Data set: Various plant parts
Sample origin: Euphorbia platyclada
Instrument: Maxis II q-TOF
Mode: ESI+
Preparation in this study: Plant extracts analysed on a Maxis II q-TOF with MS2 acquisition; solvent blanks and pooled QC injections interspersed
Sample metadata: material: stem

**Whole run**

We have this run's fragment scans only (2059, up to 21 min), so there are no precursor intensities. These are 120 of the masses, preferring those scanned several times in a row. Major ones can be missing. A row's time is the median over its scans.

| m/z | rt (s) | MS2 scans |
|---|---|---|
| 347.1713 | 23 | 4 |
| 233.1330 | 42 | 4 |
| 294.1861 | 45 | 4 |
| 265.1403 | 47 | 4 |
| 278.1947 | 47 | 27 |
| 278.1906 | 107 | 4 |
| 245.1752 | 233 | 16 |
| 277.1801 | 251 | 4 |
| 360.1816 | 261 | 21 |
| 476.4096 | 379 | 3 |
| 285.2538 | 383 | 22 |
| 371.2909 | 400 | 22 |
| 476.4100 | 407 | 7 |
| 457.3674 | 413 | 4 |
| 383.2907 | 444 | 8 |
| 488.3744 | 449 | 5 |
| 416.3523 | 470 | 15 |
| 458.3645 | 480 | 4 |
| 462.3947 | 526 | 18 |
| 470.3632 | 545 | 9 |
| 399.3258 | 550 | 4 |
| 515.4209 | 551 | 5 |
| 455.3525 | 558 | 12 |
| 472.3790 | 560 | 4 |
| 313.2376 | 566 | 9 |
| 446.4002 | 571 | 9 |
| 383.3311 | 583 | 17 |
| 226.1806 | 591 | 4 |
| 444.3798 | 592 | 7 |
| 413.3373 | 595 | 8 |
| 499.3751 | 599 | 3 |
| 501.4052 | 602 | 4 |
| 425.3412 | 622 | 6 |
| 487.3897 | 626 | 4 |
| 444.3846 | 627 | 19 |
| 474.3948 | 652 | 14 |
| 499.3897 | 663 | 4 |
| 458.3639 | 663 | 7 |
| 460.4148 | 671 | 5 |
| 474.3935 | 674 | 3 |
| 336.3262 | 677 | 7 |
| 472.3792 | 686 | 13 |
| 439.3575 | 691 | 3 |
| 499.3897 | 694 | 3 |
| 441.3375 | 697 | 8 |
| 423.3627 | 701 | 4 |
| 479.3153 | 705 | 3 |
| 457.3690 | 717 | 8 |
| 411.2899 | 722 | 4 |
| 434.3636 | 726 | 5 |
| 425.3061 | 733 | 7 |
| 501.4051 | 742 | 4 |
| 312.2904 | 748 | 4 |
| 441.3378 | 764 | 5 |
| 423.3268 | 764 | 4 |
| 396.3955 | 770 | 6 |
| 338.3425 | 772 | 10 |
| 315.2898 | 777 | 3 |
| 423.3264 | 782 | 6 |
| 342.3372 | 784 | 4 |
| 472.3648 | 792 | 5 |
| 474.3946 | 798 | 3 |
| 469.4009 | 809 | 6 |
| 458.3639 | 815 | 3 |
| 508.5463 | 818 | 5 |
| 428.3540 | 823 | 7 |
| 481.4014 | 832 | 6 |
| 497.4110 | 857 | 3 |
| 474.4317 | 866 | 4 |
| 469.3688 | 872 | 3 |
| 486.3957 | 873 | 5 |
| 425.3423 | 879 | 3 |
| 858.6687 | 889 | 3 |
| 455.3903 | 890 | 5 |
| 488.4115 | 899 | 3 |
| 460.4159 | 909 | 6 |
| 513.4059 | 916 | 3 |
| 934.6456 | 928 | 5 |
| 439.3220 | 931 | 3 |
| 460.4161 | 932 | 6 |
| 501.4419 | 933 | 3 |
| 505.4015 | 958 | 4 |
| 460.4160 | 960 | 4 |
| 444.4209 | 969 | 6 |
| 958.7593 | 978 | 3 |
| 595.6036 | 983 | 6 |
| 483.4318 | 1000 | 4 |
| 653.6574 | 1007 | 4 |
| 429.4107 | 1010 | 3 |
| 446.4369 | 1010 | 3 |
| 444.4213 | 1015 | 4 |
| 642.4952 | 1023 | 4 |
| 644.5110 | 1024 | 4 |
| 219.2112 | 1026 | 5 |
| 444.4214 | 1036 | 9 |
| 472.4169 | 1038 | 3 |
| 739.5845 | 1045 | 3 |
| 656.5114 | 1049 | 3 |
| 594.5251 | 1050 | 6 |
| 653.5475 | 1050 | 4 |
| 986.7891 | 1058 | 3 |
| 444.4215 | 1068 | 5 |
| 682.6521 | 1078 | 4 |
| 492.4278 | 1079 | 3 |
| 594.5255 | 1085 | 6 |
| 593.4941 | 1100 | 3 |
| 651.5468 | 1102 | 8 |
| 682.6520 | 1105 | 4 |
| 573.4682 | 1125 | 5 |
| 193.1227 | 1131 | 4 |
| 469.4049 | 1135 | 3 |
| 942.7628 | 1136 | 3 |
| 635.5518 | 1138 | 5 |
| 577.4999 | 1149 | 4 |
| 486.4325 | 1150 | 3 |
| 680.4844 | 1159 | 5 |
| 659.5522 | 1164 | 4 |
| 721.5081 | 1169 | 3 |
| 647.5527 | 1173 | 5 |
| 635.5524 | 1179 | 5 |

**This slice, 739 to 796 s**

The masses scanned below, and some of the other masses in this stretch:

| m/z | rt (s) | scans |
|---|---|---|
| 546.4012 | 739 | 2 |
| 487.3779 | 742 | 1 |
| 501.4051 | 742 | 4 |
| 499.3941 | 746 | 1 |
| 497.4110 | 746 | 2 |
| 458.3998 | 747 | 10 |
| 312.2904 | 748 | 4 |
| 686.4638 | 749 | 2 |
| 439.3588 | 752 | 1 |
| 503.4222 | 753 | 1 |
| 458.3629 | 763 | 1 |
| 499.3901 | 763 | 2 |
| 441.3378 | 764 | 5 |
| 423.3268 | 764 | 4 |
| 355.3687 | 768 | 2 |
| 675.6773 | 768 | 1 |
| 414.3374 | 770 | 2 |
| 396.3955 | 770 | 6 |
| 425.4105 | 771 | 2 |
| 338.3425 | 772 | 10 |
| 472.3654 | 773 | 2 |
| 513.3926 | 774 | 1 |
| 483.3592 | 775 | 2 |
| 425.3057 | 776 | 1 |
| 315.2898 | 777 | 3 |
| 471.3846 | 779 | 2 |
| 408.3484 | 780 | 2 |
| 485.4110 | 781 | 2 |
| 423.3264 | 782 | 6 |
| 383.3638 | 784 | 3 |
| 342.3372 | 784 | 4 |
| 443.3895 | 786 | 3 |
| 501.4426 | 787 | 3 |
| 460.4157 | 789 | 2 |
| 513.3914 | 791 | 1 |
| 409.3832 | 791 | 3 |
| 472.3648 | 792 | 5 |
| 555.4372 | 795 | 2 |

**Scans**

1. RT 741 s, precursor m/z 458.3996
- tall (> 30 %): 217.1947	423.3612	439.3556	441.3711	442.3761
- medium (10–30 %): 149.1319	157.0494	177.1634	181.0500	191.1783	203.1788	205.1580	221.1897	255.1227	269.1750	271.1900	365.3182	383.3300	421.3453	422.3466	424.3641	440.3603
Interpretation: Ion C30H52NO2+, likely [M+NH4]+ of C30H48O2; structure open.
Peak formulas, by exact mass:
205.1580 C14H21O+
217.1947 C16H25+
221.1897 C15H25O+
365.3182 C27H41+
383.3300 C27H43O+ (loss of C3H9NO)
423.3612 C30H47O+ (loss of H2O + NH3)
441.3711 C30H49O2+ (loss of NH3)

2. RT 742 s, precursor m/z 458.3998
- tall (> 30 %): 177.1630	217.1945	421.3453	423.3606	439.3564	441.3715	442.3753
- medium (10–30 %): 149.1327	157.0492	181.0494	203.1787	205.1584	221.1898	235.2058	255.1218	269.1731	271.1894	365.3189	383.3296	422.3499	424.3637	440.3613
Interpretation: Ion C30H52NO2+, likely [M+NH4]+ of C30H48O2; structure open.
Peak formulas, by exact mass:
205.1584 C14H21O+
217.1945 C16H25+
221.1898 C15H25O+
235.2058 C16H27O+
365.3189 C27H41+
383.3296 C27H43O+ (loss of C3H9NO)
423.3606 C30H47O+ (loss of H2O + NH3)
441.3715 C30H49O2+ (loss of NH3)

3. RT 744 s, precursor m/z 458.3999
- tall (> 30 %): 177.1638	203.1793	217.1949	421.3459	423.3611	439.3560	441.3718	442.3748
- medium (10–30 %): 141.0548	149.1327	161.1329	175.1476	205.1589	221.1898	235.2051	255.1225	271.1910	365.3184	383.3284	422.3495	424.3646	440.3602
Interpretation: Ion C30H52NO2+, likely [M+NH4]+ of C30H48O2; structure open.
Peak formulas, by exact mass:
161.1329 C12H17+
175.1476 C13H19+
205.1589 C14H21O+
217.1949 C16H25+
221.1898 C15H25O+
235.2051 C16H27O+
365.3184 C27H41+
383.3284 C27H43O+ (loss of C3H9NO)
423.3611 C30H47O+ (loss of H2O + NH3)
441.3718 C30H49O2+ (loss of NH3)

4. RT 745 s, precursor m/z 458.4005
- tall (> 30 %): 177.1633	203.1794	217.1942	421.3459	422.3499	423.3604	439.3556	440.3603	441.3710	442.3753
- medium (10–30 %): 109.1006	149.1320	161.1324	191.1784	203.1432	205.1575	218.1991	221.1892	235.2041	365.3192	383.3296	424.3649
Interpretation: Ion C30H52NO2+, likely [M+NH4]+ of C30H48O2; structure open.
Peak formulas, by exact mass:
109.1006 C8H13+
161.1324 C12H17+
203.1432 C14H19O+
205.1575 C14H21O+
217.1942 C16H25+
221.1892 C15H25O+
235.2041 C16H27O+
365.3192 C27H41+
383.3296 C27H43O+ (loss of C3H9NO)
423.3604 C30H47O+ (loss of H2O + NH3)
441.3710 C30H49O2+ (loss of NH3)

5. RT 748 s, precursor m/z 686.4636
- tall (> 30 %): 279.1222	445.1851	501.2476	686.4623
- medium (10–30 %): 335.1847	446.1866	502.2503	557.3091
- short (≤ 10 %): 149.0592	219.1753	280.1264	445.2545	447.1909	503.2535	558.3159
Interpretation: Ion C40H64NO8+, likely [M+NH4]+ of C40H60O8; structure open.
Peak formulas, by exact mass:
149.0592 C9H9O2+
219.1753 C15H23O+
279.1222 C15H19O5+
335.1847 C19H27O5+
445.1851 C24H29O8+
445.2545 C26H37O6+
501.2476 C28H37O8+
557.3091 C32H45O8+
686.4623 C40H64NO8+ precursor
Chance of each structure for C40H60O8 [M+NH4]+:
CC(C)(C)c1cc(CCC(=O)OCC2(COC(=O)CCc3cc(C(C)(C)C)c(O)c(C(C)(C)C)c3)COCOC2)cc(C(C)(C)C)c1O (in silico) (0.15)
CC(COC=O)(COC(=O)CCc1cc(C(C)(C)C)c(O)c(C(C)(C)C)c1)COC(=O)CCc1cc(C(C)(C)C)c(O)c(C(C)(C)C)c1 (0.11)
not listed (0.74)

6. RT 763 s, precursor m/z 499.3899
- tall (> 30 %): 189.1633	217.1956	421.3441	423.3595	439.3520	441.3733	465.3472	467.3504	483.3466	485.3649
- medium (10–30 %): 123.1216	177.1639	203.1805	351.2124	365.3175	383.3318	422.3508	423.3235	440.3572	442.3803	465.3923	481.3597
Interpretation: Composition C31H51N2O3+; not identified further. Another ion of the same compound would help confirm this.
Peak formulas, by exact mass:
217.1956 C16H25+
383.3318 C27H43O+
423.3235 C29H43O2+ (loss of C2H8N2O)
439.3520 C30H47O2+ (loss of CH4N2O)
441.3733 C30H49O2+ (loss of CH2N2O)
465.3472 C30H45N2O2+

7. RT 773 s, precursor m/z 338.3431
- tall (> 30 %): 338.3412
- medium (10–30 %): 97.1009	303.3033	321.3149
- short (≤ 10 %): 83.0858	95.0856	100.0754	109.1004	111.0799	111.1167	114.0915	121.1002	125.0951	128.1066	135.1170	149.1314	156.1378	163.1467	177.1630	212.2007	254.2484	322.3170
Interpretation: Composition C22H44NO+; not identified further. Class: Fatty Acyls.
Peak formulas, by exact mass:
83.0858 C6H11+
95.0856 C7H11+
97.1009 C7H13+
100.0754 C5H10NO+
109.1004 C8H13+
111.0799 C7H11O+
111.1167 C8H15+
114.0915 C6H12NO+
125.0951 C8H13O+
128.1066 C7H14NO+
156.1378 C9H18NO+
212.2007 C13H26NO+
254.2484 C16H32NO+ (loss of C6H12)
303.3033 C22H39+ (loss of H2O + NH3)
321.3149 C22H41O+ (loss of NH3)
338.3412 C22H44NO+ precursor

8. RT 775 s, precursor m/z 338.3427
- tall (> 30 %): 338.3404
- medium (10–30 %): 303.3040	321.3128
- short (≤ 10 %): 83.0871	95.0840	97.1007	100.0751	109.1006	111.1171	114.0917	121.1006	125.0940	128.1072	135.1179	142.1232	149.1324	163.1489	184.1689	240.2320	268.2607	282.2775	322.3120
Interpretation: Composition C22H44NO+; not identified further. Class: Fatty Acyls.
Peak formulas, by exact mass:
83.0871 C6H11+
95.0840 C7H11+
97.1007 C7H13+
100.0751 C5H10NO+
109.1006 C8H13+
111.1171 C8H15+
114.0917 C6H12NO+
125.0940 C8H13O+
128.1072 C7H14NO+
142.1232 C8H16NO+
184.1689 C11H22NO+
240.2320 C15H30NO+ (loss of C7H14)
268.2607 C17H34NO+ (loss of C5H10)
282.2775 C18H36NO+ (loss of C4H8)
303.3040 C22H39+ (loss of H2O + NH3)
321.3128 C22H41O+ (loss of NH3)
322.3120 C21H40NO+ (loss of CH4)
338.3404 C22H44NO+ precursor

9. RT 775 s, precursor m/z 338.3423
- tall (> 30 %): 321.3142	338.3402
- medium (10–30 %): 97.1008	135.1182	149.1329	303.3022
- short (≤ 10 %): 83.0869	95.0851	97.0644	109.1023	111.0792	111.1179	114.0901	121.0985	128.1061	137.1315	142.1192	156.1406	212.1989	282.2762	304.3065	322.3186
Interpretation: Composition C22H44NO+; not identified further. Class: Fatty Acyls.
Peak formulas, by exact mass:
83.0869 C6H11+
95.0851 C7H11+
97.0644 C6H9O+
97.1008 C7H13+
109.1023 C8H13+
111.0792 C7H11O+
111.1179 C8H15+
114.0901 C6H12NO+
128.1061 C7H14NO+
212.1989 C13H26NO+
282.2762 C18H36NO+ (loss of C4H8)
303.3022 C22H39+ (loss of H2O + NH3)
321.3142 C22H41O+ (loss of NH3)
338.3402 C22H44NO+ precursor

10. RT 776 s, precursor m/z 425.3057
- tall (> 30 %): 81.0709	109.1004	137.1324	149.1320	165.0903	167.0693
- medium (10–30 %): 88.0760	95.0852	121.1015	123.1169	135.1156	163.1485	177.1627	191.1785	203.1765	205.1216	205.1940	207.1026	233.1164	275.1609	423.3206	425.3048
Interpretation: Composition C28H41O3+; not identified further. Class: Prenol lipids.
Peak formulas, by exact mass:
81.0709 C6H9+
95.0852 C7H11+
109.1004 C8H13+
165.0903 C10H13O2+
167.0693 C9H11O3+
205.1216 C13H17O2+
205.1940 C15H25+
207.1026 C12H15O3+
233.1164 C14H17O3+
275.1609 C17H23O3+
425.3048 C28H41O3+ precursor
Chance of each structure for C28H40O3 [M+H]+:
COC1=CC(=O)C(C)=C(CC=C(C)CCC=C(C)CCC=C(C)CCC=C(C)C)C1=O (0.26)
not listed (0.74)

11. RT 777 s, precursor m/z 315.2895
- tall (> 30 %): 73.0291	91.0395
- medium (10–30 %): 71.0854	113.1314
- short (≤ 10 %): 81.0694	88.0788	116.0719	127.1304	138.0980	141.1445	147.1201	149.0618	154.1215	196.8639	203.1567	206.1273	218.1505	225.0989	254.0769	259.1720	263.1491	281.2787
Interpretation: Ion C19H39O3+, likely [M+H]+ of C19H38O3; structure open.
Peak formulas, by exact mass:
71.0854 C5H11+
73.0291 C3H5O2+
91.0395 C3H7O3+
113.1314 C8H17+
Chance of each structure for C19H38O3 [M+H]+:
2-ethylhexyl 3-(2-ethylhexoxy)propanoate, CCCCC(CC)COCCC(=O)OCC(CC)CCCC (0.10)
not listed (0.90)

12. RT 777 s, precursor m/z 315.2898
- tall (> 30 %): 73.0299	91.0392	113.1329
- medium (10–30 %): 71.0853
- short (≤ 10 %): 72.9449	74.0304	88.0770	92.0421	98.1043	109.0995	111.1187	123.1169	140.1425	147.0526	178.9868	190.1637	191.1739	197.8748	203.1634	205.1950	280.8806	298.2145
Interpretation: Ion C19H39O3+, likely [M+H]+ of C19H38O3; structure open. Class: Fatty Acyls.
Peak formulas, by exact mass:
71.0853 C5H11+
73.0299 C3H5O2+
91.0392 C3H7O3+
113.1329 C8H17+
203.1634 C11H23O3+
Chance of each structure for C19H38O3 [M+H]+:
2-ethylhexyl 3-(2-ethylhexoxy)propanoate, CCCCC(CC)COCCC(=O)OCC(CC)CCCC (0.10)
not listed (0.90)

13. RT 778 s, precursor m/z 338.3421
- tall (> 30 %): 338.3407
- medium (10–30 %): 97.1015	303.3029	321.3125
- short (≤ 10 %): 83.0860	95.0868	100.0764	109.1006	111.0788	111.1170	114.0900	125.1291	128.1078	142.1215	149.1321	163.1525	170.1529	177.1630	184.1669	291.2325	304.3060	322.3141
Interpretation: Ion C22H44NO+, likely [M+H]+ of C22H43NO; structure open. Class: Fatty Acyls.
Peak formulas, by exact mass:
83.0860 C6H11+
95.0868 C7H11+
97.1015 C7H13+
100.0764 C5H10NO+
109.1006 C8H13+
111.0788 C7H11O+
111.1170 C8H15+
114.0900 C6H12NO+
128.1078 C7H14NO+
142.1215 C8H16NO+
170.1529 C10H20NO+
303.3029 C22H39+ (loss of H2O + NH3)
321.3125 C22H41O+ (loss of NH3)
338.3407 C22H44NO+ precursor

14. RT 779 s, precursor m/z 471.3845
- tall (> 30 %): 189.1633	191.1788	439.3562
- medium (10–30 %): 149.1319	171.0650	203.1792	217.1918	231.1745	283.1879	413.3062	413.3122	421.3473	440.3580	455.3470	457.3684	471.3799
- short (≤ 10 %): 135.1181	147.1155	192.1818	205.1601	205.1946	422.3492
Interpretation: Composition C31H51O3+; not identified further.
Peak formulas, by exact mass:
147.1155 C11H15+
205.1601 C14H21O+
205.1946 C15H25+
231.1745 C16H23O+
413.3062 C27H41O3+ (loss of C4H10)
421.3473 C30H45O+
439.3562 C30H47O2+ (loss of CH4O)
455.3470 C30H47O3+ (loss of CH4)
457.3684 C30H49O3+ (loss of CH2)
471.3799 C31H51O3+ precursor

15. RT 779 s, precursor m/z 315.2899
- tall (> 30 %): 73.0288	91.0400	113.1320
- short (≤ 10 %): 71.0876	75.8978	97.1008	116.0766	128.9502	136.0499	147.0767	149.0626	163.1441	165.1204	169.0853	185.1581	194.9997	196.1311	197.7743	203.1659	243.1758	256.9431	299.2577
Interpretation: Ion C19H39O3+, likely [M+H]+ of C19H38O3; structure open.
Peak formulas, by exact mass:
73.0288 C3H5O2+
91.0400 C3H7O3+
113.1320 C8H17+
299.2577 C18H35O3+ (loss of CH4)
Chance of each structure for C19H38O3 [M+H]+:
2-ethylhexyl 3-(2-ethylhexoxy)propanoate, CCCCC(CC)COCCC(=O)OCC(CC)CCCC (0.10)
not listed (0.90)

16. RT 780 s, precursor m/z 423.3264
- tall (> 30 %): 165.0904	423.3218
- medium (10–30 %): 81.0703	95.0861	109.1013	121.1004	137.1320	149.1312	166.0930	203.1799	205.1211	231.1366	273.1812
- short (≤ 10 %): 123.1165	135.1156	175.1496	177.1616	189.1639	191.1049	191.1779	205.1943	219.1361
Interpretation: Composition C29H43O2+; not identified further. Class: Prenol lipids.
Peak formulas, by exact mass:
81.0703 C6H9+
95.0861 C7H11+
109.1013 C8H13+
165.0904 C10H13O2+
175.1496 C13H19+
191.1049 C12H15O2+
205.1211 C13H17O2+
205.1943 C15H25+
219.1361 C14H19O2+
231.1366 C15H19O2+
423.3218 C29H43O2+ precursor

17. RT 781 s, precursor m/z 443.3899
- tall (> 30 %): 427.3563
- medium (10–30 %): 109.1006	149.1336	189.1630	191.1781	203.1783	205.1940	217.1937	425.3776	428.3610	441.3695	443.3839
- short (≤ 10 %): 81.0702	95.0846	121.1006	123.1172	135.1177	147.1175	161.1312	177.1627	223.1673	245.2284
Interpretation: Ion C30H51O2+, likely [M+H]+ of C30H50O2; structure open.
Peak formulas, by exact mass:
81.0702 C6H9+
95.0846 C7H11+
109.1006 C8H13+
147.1175 C11H15+
161.1312 C12H17+
205.1940 C15H25+
217.1937 C16H25+
223.1673 C14H23O2+
245.2284 C18H29+
425.3776 C30H49O+ (loss of H2O)
427.3563 C29H47O2+ (loss of CH4)
443.3839 C30H51O2+ precursor
Chance of each structure for C30H50O2 [M+H]+:
3-epi-glochidiol, C=C(C)C1CCC2(C)CCC3(C)C(CCC4C5(C)C(O)CC(O)C(C)(C)C5CCC43C)C12 (0.06)
Betulin, C=C(C)C1CCC2(CO)CCC3(C)C(CCC4C5(C)CCC(O)C(C)(C)C5CCC43C)C12 (0.05)
24-hydroxy-beta-amyrin, CC1(C)CCC2(C)CCC3(C)C(=CCC4C5(C)CCC(O)C(C)(CO)C5CCC43C)C2C1 (0.04)
not listed (0.85)

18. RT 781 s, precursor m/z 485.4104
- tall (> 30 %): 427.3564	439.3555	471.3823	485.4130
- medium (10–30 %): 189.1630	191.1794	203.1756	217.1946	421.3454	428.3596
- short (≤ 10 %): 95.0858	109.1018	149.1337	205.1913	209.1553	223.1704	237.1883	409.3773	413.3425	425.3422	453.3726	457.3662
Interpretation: Low-mass fragments fit 109.1018 C8H13+.

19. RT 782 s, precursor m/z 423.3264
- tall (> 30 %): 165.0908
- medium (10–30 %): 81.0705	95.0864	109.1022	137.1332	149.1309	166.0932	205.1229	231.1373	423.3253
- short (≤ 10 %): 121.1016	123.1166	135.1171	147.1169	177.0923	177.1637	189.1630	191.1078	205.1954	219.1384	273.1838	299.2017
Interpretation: Composition C29H43O2+; not identified further. Class: Prenol lipids.
Peak formulas, by exact mass:
81.0705 C6H9+
95.0864 C7H11+
109.1022 C8H13+
147.1169 C11H15+
165.0908 C10H13O2+
177.0923 C11H13O2+
191.1078 C12H15O2+
205.1229 C13H17O2+
205.1954 C15H25+
219.1384 C14H19O2+
231.1373 C15H19O2+
273.1838 C18H25O2+
299.2017 C20H27O2+
423.3253 C29H43O2+ precursor

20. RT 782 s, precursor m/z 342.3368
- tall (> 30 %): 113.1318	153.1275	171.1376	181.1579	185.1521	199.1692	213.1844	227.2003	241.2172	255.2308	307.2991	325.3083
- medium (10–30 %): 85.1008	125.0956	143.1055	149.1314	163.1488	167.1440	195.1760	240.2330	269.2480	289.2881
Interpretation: Composition C21H44NO2+; not identified further.
Peak formulas, by exact mass:
85.1008 C6H13+
113.1318 C8H17+
125.0956 C8H13O+
143.1055 C8H15O2+
153.1275 C10H17O+
167.1440 C11H19O+
171.1376 C10H19O2+
181.1579 C12H21O+
185.1521 C11H21O2+
199.1692 C12H23O2+
213.1844 C13H25O2+
227.2003 C14H27O2+
240.2330 C15H30NO+
241.2172 C15H29O2+
255.2308 C16H31O2+ (loss of C5H13N)
269.2480 C17H33O2+ (loss of C4H11N)
289.2881 C21H37+ (loss of 2 H2O + NH3)
307.2991 C21H39O+ (loss of H2O + NH3)
325.3083 C21H41O2+ (loss of NH3)

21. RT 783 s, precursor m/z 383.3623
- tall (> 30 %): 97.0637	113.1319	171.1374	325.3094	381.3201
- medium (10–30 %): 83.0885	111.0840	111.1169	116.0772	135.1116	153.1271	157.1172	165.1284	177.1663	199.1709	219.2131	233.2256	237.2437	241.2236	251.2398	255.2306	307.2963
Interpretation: Composition C23H47N2O2+; not identified further. Another ion of the same compound would help confirm this.
Peak formulas, by exact mass:
97.0637 C6H9O+
111.1169 C8H15+
113.1319 C8H17+
153.1271 C10H17O+
165.1284 C11H17O+
171.1374 C10H19O2+
199.1709 C12H23O2+
255.2306 C16H31O2+
307.2963 C21H39O+ (loss of C2H8N2O)
325.3094 C21H41O2+ (loss of C2H6N2)

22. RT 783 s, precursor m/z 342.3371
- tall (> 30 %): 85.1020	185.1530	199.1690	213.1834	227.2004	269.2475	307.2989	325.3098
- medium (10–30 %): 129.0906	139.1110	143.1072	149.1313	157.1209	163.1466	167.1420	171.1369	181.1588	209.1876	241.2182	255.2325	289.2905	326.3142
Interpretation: Composition C21H44NO2+; not identified further.
Peak formulas, by exact mass:
85.1020 C6H13+
129.0906 C7H13O2+
139.1110 C9H15O+
143.1072 C8H15O2+
157.1209 C9H17O2+
167.1420 C11H19O+
171.1369 C10H19O2+
181.1588 C12H21O+
185.1530 C11H21O2+
199.1690 C12H23O2+
213.1834 C13H25O2+
227.2004 C14H27O2+
241.2182 C15H29O2+
255.2325 C16H31O2+ (loss of C5H13N)
269.2475 C17H33O2+ (loss of C4H11N)
289.2905 C21H37+ (loss of 2 H2O + NH3)
307.2989 C21H39O+ (loss of H2O + NH3)
325.3098 C21H41O2+ (loss of NH3)
Chance of each structure for C21H40O2 [M+NH4]+:
10-[(1R,2S)-2-octylcyclopropyl]decanoic acid, CCCCCCCCC1CC1CCCCCCCCCC(=O)O (0.10)
not listed (0.90)

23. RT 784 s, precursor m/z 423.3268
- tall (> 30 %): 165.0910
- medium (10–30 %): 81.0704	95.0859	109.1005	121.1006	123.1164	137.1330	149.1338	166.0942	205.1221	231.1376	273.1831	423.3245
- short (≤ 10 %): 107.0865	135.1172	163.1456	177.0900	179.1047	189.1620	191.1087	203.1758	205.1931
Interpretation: Composition C29H43O2+; not identified further. Class: Prenol lipids.
Peak formulas, by exact mass:
81.0704 C6H9+
95.0859 C7H11+
107.0865 C8H11+
109.1005 C8H13+
165.0910 C10H13O2+
177.0900 C11H13O2+
179.1047 C11H15O2+
205.1221 C13H17O2+
205.1931 C15H25+
231.1376 C15H19O2+
273.1831 C18H25O2+
423.3245 C29H43O2+ precursor

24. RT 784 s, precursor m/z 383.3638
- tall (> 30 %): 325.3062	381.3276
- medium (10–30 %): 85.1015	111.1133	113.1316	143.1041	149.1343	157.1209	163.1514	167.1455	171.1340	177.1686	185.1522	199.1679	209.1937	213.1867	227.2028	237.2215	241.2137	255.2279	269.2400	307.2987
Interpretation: Composition C23H47N2O2+; not identified further. Another ion of the same compound would help confirm this.
Peak formulas, by exact mass:
85.1015 C6H13+
113.1316 C8H17+
157.1209 C9H17O2+
185.1522 C11H21O2+
199.1679 C12H23O2+
213.1867 C13H25O2+
227.2028 C14H27O2+
237.2215 C16H29O+
241.2137 C15H29O2+
307.2987 C21H39O+ (loss of C2H8N2O)
325.3062 C21H41O2+ (loss of C2H6N2)

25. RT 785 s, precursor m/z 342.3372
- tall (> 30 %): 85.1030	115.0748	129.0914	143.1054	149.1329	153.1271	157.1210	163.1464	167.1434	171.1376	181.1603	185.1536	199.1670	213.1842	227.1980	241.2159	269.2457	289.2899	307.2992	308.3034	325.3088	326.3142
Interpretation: Tentative composition C21H44NO2+.
Peak formulas, by exact mass:
115.0748 C6H11O2+
129.0914 C7H13O2+
143.1054 C8H15O2+
153.1271 C10H17O+
157.1210 C9H17O2+
167.1434 C11H19O+
171.1376 C10H19O2+
181.1603 C12H21O+
185.1536 C11H21O2+
199.1670 C12H23O2+
213.1842 C13H25O2+
227.1980 C14H27O2+
241.2159 C15H29O2+
269.2457 C17H33O2+ (loss of C4H11N)
289.2899 C21H37+ (loss of 2 H2O + NH3)
307.2992 C21H39O+ (loss of H2O + NH3)
325.3088 C21H41O2+ (loss of NH3)

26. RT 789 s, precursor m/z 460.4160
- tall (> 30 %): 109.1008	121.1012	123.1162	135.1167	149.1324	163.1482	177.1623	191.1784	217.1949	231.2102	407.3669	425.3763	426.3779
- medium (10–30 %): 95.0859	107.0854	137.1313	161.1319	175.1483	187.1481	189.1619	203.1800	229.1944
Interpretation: Elutes with scan 17, and together they fit one molecule, C30H50O2, as [M+H]+ there and [M+NH4]+ here. That would make the ion C30H54NO2+.
Peak formulas, by exact mass:
95.0859 C7H11+
107.0854 C8H11+
109.1008 C8H13+
161.1319 C12H17+
175.1483 C13H19+
187.1481 C14H19+
217.1949 C16H25+
229.1944 C17H25+
231.2102 C17H27+
407.3669 C30H47+ (loss of 2 H2O + NH3)
425.3763 C30H49O+ (loss of H2O + NH3)
Chance of each structure for C30H50O2 [M+NH4]+:
diepoxysqualene, CC(=CCCC=C(C)CCC=C(C)CCC1OC1(C)C)CCC=C(C)CCC1OC1(C)C (0.10)
CC(=CCCC=C(C)CCC1OC1(C)C)CCC=C(C)CCC=C(C)CCC1OC1(C)C (0.04)
Lup-20(29)-ene-2alpha,3beta-diol, C=C(C)C1CCC2(C)CCC3(C)C(CCC4C5(C)CC(O)C(O)C(C)(C)C5CCC43C)C12 (0.03)
not listed (0.83)

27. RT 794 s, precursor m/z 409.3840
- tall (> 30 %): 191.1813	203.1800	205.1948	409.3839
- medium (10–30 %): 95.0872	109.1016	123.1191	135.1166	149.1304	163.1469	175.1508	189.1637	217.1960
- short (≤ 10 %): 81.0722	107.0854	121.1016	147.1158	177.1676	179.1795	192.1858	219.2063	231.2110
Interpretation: Composition C30H49+; not identified further.
Peak formulas, by exact mass:
95.0872 C7H11+
107.0854 C8H11+
109.1016 C8H13+
147.1158 C11H15+
179.1795 C13H23+
205.1948 C15H25+
217.1960 C16H25+
231.2110 C17H27+
409.3839 C30H49+ precursor

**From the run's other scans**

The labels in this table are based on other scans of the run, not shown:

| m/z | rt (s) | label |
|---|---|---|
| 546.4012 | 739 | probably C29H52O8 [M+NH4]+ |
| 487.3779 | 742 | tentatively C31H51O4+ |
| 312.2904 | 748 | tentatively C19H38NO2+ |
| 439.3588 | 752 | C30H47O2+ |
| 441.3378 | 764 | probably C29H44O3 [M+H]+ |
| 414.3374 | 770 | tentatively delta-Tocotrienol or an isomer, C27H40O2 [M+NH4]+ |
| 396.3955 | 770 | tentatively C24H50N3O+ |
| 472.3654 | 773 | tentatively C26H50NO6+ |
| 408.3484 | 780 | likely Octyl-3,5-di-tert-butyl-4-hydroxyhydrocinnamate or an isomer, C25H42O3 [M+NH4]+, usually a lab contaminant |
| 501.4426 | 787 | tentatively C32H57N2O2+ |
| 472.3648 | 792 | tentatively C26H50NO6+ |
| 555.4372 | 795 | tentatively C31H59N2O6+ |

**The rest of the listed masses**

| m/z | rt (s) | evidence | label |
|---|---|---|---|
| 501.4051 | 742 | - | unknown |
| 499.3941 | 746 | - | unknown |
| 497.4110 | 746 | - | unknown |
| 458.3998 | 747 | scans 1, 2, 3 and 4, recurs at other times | probably C30H48O2 [M+NH4]+ (perhaps background, or a peak's tail) |
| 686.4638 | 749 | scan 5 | probably C40H60O8 [M+NH4]+ |
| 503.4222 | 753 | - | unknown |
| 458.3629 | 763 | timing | probably [M+NH4]+ of the molecule that gives 441.3378 (C29H44O3) |
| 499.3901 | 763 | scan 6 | probably C31H51N2O3+ |
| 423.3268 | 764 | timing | probably [M+H-H2O]+ of the molecule that gives 441.3378 (C29H44O3) |
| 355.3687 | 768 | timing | probably [M+NH4]+ of the molecule that gives 338.3425 (C22H43NO) |
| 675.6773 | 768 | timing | probably [2M+H]+ of the molecule that gives 338.3425 (C22H43NO) |
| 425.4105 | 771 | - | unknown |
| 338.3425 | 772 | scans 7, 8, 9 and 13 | probably C22H43NO [M+H]+ |
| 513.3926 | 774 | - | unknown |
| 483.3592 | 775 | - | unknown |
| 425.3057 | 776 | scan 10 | C28H41O3+ |
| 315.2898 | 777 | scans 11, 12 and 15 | probably C19H38O3 [M+H]+ |
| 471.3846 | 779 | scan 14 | C31H51O3+ |
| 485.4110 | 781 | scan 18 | unknown |
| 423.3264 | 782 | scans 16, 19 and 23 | C29H43O2+ |
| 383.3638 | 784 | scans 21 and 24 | probably C23H47N2O2+ |
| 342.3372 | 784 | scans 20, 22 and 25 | C21H44NO2+ |
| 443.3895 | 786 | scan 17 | probably C30H50O2 [M+H]+ |
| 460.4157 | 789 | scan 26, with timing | probably [M+NH4]+ of the molecule that gives 443.3895 (C30H50O2) |
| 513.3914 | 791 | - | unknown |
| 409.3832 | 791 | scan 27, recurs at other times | C30H49+ (perhaps background, or a peak's tail) |

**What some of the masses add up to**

- At 764 s, 3 masses probably come from one molecule, C29H44O3: 441.3378 [M+H]+, 458.3629 [M+NH4]+ and 423.3268 [M+H-H2O]+.
- At 772 s, 3 masses probably come from one molecule, C22H43NO: 338.3425 [M+H]+, 355.3687 [M+NH4]+ and 675.6773 [2M+H]+.
- At 786 s, 2 masses probably come from one molecule, C30H50O2: 443.3895 [M+H]+ and 460.4157 [M+NH4]+.